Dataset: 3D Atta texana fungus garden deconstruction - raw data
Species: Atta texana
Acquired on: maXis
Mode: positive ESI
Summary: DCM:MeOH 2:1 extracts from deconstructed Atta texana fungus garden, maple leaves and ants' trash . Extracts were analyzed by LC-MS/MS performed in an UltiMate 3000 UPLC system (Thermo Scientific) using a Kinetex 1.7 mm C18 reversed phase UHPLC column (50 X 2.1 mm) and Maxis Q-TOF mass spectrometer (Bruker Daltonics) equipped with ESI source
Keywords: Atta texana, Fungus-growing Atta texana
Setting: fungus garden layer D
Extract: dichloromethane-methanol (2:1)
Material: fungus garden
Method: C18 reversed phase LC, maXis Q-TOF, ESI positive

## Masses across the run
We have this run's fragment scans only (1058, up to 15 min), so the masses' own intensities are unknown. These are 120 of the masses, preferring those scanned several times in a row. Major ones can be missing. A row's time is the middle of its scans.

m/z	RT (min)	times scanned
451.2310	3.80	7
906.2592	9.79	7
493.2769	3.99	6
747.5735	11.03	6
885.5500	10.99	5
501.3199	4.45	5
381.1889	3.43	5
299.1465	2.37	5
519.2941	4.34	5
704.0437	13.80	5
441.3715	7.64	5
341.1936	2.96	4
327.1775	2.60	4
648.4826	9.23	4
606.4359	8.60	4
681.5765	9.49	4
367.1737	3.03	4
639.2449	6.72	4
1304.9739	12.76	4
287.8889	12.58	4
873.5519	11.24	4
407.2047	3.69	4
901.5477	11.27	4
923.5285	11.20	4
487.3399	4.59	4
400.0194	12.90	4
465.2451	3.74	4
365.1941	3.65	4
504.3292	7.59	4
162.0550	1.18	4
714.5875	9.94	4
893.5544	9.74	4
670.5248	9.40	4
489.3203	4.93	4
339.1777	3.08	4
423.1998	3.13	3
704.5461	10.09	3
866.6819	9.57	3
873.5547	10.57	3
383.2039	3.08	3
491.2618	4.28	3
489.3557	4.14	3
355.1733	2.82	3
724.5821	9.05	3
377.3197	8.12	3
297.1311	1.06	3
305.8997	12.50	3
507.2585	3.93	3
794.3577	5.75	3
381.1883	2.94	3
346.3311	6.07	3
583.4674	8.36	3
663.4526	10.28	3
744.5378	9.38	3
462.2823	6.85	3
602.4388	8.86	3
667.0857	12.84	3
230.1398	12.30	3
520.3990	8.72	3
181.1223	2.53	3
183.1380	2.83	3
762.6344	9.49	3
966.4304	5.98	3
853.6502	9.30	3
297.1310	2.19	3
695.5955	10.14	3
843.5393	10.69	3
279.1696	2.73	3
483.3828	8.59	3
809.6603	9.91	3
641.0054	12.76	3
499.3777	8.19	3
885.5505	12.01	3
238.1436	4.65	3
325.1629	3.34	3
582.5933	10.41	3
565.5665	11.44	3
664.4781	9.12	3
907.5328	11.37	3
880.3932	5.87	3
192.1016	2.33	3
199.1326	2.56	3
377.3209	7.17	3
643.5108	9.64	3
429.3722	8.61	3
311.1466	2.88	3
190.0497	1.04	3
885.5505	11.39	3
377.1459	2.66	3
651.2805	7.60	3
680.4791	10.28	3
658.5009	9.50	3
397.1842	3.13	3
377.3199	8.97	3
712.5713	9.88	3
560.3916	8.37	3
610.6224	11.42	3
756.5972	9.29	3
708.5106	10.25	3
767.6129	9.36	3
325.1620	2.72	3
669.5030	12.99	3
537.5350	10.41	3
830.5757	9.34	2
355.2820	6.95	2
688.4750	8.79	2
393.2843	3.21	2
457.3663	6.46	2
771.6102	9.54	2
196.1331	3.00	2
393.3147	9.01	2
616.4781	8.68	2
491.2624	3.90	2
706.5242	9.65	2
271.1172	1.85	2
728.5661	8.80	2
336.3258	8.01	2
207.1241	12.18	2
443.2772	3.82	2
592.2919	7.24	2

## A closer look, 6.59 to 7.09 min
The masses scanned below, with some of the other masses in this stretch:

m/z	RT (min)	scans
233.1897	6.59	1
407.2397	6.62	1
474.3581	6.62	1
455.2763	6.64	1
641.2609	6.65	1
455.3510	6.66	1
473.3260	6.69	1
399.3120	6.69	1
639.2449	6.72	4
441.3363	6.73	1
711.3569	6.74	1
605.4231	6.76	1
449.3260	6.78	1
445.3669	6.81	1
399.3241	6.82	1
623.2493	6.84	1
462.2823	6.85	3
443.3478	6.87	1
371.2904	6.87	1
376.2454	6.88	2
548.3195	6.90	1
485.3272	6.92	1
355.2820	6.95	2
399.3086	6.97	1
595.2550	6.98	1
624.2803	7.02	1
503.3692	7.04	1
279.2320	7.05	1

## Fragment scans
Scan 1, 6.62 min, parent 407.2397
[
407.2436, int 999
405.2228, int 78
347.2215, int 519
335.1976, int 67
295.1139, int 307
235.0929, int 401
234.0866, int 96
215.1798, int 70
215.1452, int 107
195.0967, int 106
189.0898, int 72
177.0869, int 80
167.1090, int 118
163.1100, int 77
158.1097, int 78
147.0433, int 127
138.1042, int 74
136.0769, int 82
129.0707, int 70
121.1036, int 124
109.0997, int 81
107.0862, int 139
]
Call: By mass alone: 107.0862 C8H11+.

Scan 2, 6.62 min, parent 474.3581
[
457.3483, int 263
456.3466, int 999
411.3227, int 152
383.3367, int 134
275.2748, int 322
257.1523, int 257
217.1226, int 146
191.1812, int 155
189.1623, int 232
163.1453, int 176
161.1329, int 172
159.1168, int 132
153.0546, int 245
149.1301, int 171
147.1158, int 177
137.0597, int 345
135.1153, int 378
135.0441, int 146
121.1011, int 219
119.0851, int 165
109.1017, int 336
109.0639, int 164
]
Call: The ion is C29H48NO4+. Estimated probability 0.94.

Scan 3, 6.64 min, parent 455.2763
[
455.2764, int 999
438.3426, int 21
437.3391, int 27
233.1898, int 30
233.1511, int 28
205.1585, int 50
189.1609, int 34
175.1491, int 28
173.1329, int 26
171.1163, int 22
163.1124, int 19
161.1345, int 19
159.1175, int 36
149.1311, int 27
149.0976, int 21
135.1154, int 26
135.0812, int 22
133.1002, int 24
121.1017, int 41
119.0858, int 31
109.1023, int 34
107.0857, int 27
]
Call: Tentative composition C26H40NaO5+. Estimated probability 0.60.

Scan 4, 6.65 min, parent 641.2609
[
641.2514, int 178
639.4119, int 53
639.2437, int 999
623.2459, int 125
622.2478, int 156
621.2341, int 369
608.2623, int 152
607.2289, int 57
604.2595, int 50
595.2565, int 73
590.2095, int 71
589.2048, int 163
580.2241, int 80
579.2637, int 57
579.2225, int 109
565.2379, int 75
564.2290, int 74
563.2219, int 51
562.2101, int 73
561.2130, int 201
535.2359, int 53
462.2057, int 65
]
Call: Tentative composition C35H37N4O8+.

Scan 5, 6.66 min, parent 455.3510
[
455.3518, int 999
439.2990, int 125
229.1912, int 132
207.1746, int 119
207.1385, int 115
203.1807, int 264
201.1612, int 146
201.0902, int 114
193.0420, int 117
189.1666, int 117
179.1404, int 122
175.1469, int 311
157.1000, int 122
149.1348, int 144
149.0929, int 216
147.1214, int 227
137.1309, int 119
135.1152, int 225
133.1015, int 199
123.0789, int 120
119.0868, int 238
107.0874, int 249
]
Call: Fragments: 207.1746 C14H23O+, 207.1385 C13H19O2+, 133.1015 C10H13+. The ion is C30H47O3+.

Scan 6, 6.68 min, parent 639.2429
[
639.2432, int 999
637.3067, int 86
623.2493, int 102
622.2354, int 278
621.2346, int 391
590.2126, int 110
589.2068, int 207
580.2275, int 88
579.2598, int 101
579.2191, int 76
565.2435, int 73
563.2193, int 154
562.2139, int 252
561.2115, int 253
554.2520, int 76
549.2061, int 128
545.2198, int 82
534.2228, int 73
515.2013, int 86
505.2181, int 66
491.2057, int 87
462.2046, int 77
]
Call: Losses from the precursor: H2O to 621.2346, C2H2O3 to 565.2435. Fragments: 621.2346 C35H33N4O7+, 589.2068 C34H29N4O6+, 563.2193 C34H31N2O6+, 561.2115 C33H29N4O5+. C35H35N4O8+; most likely C35H34N4O8 as [M+H]+. No structure assigned. Estimated probability 0.89. Likely class: Tetrapyrroles and derivatives.

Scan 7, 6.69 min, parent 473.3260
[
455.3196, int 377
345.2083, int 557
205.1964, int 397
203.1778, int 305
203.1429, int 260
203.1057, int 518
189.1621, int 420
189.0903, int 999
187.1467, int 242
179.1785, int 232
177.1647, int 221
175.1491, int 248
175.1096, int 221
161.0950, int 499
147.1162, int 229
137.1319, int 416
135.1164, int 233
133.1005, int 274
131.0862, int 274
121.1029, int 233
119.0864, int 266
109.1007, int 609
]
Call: Tentative composition C29H45O5+. Estimated probability 0.84.

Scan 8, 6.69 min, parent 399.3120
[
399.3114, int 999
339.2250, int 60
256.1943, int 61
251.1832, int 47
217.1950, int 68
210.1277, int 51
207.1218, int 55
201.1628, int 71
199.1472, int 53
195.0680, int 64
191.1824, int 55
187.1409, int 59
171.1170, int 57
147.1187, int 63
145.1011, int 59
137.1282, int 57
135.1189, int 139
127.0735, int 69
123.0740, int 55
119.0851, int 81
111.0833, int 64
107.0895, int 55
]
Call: By mass alone: 171.1170 C13H15+, 145.1011 C11H13+, 119.0851 C9H11+.

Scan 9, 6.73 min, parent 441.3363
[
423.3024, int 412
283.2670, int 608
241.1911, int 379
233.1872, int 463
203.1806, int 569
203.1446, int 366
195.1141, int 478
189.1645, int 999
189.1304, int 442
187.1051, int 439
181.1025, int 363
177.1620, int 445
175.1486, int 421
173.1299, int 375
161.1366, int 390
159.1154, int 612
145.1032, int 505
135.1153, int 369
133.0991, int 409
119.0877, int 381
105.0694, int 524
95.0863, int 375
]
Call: Tentative composition C29H45O3+. Much of the strong signal is not assigned to this ion.

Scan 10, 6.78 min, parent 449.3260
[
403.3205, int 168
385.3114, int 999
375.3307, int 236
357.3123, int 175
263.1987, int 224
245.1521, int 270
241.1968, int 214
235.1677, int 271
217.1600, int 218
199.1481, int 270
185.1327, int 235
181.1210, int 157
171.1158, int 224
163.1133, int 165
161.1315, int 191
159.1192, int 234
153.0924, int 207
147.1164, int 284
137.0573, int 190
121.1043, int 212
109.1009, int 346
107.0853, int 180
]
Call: Losses from the precursor: CH2O2 to 403.3205, CH2O2 + H2O to 385.3114. Tentative composition C27H45O5+. This scan alone may not settle the call.

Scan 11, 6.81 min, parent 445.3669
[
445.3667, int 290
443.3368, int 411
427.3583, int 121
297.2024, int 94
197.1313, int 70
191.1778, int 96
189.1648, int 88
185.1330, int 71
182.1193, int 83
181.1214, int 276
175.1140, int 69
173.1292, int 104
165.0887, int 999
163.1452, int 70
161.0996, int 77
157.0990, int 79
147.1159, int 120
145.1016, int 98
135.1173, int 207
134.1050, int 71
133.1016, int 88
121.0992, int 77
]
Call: Tentative composition C29H49O3+. This scan alone may not settle the call. Much of the strong signal is not assigned to this ion.

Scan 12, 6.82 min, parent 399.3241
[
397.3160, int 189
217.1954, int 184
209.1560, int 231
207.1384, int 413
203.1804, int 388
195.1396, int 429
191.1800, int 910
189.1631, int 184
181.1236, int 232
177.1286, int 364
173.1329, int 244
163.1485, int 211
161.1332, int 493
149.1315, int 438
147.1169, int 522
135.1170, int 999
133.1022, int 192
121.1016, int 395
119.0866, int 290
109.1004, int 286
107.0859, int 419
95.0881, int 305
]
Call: Fragments: 191.1800 C14H23+, 135.1170 C10H15+. Tentative composition C27H43O2+. Estimated probability 0.82.

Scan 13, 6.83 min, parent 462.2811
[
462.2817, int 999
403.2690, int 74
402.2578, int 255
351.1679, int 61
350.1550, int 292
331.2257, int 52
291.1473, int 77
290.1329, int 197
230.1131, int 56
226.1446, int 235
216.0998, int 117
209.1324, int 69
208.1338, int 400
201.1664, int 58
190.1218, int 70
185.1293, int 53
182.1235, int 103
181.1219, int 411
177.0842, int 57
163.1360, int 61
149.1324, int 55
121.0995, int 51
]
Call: Fragment formulas: 226.1446 C12H20NO3+, 216.0998 C11H15NNaO2+, 208.1338 C12H18NO2+, 181.1219 C11H17O2+. Tentative composition C24H41NNaO6+. Estimated probability 0.60.

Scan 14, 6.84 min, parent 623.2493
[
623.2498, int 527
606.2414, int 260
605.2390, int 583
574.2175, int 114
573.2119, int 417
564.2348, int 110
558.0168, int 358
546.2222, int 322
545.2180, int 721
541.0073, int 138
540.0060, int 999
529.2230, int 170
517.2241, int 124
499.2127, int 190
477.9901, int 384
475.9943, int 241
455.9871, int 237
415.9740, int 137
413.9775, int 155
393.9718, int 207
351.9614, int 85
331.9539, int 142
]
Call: Losses from the precursor: H2O to 605.2390. C35H35N4O7+; most likely C35H34N4O7 as [M+H]+. No structure assigned.

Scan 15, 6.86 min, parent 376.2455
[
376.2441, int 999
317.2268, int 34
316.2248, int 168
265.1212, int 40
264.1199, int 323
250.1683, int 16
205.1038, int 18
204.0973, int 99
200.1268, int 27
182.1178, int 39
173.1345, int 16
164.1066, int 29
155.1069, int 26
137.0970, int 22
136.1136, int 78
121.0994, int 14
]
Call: The ion is C20H35NNaO4+. Another ion of the same compound would help confirm this. Estimated probability 0.97.

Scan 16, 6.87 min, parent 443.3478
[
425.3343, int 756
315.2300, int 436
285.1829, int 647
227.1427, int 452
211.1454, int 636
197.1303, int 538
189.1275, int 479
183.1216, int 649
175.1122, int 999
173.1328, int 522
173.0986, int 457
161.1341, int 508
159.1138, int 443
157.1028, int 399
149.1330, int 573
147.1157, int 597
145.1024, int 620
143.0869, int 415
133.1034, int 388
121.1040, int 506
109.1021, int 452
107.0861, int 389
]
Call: Tentative composition C27H48NaO3+. This scan alone may not settle the call. Estimated probability 0.76.
Ranked candidates for C27H48O3 [M+Na]+: Cholestane-3,5,6-triol, CC(C)CCCC(C)C1CCC2C3CC(O)C4(O)CC(O)CCC4(C)C3CCC12C: 15%; something else: 85%

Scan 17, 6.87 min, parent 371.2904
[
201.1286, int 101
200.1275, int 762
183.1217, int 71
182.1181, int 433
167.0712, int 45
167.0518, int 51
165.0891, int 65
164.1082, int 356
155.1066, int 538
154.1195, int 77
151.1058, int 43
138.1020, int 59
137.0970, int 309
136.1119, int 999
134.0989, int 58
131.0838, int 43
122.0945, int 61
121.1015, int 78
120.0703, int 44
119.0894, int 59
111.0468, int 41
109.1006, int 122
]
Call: Tentative composition C20H39N2O4+. Another ion of the same compound would help confirm this. Estimated probability 0.86.

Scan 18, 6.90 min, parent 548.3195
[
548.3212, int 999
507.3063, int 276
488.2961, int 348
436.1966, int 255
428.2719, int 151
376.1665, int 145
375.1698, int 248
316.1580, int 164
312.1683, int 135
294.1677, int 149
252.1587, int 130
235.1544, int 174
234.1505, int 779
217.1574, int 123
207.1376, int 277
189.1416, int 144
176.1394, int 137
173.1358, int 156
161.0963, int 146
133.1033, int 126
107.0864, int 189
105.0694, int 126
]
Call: The ion is C28H47NNaO8+. This scan alone may not settle the call.

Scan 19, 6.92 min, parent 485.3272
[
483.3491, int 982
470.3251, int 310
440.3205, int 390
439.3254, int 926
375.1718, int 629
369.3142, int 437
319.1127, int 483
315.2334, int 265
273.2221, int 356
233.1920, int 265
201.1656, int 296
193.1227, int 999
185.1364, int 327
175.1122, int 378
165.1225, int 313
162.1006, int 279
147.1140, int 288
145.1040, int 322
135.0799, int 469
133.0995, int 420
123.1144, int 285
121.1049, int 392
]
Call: By mass alone: 165.1225 C6H17N2O3+.

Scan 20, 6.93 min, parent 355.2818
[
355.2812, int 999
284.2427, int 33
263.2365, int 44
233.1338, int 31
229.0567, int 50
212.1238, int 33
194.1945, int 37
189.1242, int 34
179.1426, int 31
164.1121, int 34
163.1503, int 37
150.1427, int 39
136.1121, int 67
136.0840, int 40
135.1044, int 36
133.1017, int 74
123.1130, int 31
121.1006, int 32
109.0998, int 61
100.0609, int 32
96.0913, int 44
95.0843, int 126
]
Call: By mass alone: 136.1121 C9H14N+, 133.1017 C10H13+, 121.1006 C9H13+.

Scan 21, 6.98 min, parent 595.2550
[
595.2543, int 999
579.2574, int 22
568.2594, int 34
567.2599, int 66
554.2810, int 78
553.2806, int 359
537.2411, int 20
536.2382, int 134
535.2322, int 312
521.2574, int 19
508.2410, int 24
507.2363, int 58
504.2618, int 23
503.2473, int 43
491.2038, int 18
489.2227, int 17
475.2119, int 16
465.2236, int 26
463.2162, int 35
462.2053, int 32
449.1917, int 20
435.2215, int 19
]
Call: Losses from the precursor: CO to 567.2599, C2H4O2 to 535.2322. C34H35N4O6+; most likely C34H34N4O6 as [M+H]+. No structure assigned.

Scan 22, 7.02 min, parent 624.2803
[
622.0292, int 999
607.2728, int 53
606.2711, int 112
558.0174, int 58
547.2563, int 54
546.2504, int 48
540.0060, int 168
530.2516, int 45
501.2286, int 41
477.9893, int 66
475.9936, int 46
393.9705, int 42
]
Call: Losses from the precursor: H2O to 606.2711. Tentative composition C35H38N5O6+. Another ion of the same compound would help confirm this. Much of the strong signal is not assigned to this ion.

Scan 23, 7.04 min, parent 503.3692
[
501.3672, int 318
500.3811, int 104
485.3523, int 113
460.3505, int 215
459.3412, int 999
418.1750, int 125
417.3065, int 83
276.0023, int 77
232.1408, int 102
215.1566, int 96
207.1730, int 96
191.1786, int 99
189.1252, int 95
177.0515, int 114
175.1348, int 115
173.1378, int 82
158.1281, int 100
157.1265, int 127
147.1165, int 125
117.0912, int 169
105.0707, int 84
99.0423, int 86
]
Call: By mass alone: 158.1281 C7H16N3O+, 147.1165 C11H15+, 117.0912 C6H13O2+.

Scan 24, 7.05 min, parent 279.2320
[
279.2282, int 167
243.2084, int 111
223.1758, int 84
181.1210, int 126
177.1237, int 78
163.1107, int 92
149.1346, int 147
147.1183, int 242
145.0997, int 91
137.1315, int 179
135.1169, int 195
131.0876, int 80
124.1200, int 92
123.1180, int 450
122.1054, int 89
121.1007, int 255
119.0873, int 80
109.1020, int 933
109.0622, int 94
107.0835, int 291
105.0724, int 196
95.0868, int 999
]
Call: The ion is C18H31O2+. This scan alone may not settle the call.

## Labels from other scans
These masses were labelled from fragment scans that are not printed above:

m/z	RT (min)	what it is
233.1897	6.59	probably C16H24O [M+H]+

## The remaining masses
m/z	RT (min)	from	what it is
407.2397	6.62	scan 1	unknown
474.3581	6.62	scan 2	C29H48NO4+
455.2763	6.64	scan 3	tentatively C26H40NaO5+
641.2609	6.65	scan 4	tentatively C35H37N4O8+
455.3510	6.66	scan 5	probably C30H47O3+
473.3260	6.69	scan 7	tentatively C29H45O5+
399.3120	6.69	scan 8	unknown
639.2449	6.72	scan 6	probably C35H34N4O8 [M+H]+
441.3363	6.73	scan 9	tentatively C29H45O3+ (the spectrum may be mixed)
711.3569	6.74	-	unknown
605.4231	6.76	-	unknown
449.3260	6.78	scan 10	tentatively C27H45O5+
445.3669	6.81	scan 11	tentatively C29H49O3+ (the spectrum may be mixed)
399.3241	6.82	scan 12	tentatively C27H43O2+
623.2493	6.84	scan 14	probably C35H34N4O7 [M+H]+
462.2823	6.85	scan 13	tentatively C24H41NNaO6+
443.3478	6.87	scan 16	tentatively C27H48NaO3+
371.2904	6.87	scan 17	tentatively C20H39N2O4+
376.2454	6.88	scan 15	probably C20H35NNaO4+
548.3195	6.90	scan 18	probably C28H47NNaO8+
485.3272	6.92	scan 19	unknown
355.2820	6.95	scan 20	unknown
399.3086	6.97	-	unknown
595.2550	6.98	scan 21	probably C34H34N4O6 [M+H]+
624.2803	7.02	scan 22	tentatively C35H38N5O6+ (the spectrum may be mixed)
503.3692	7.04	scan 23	unknown
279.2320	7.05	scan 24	probably C18H31O2+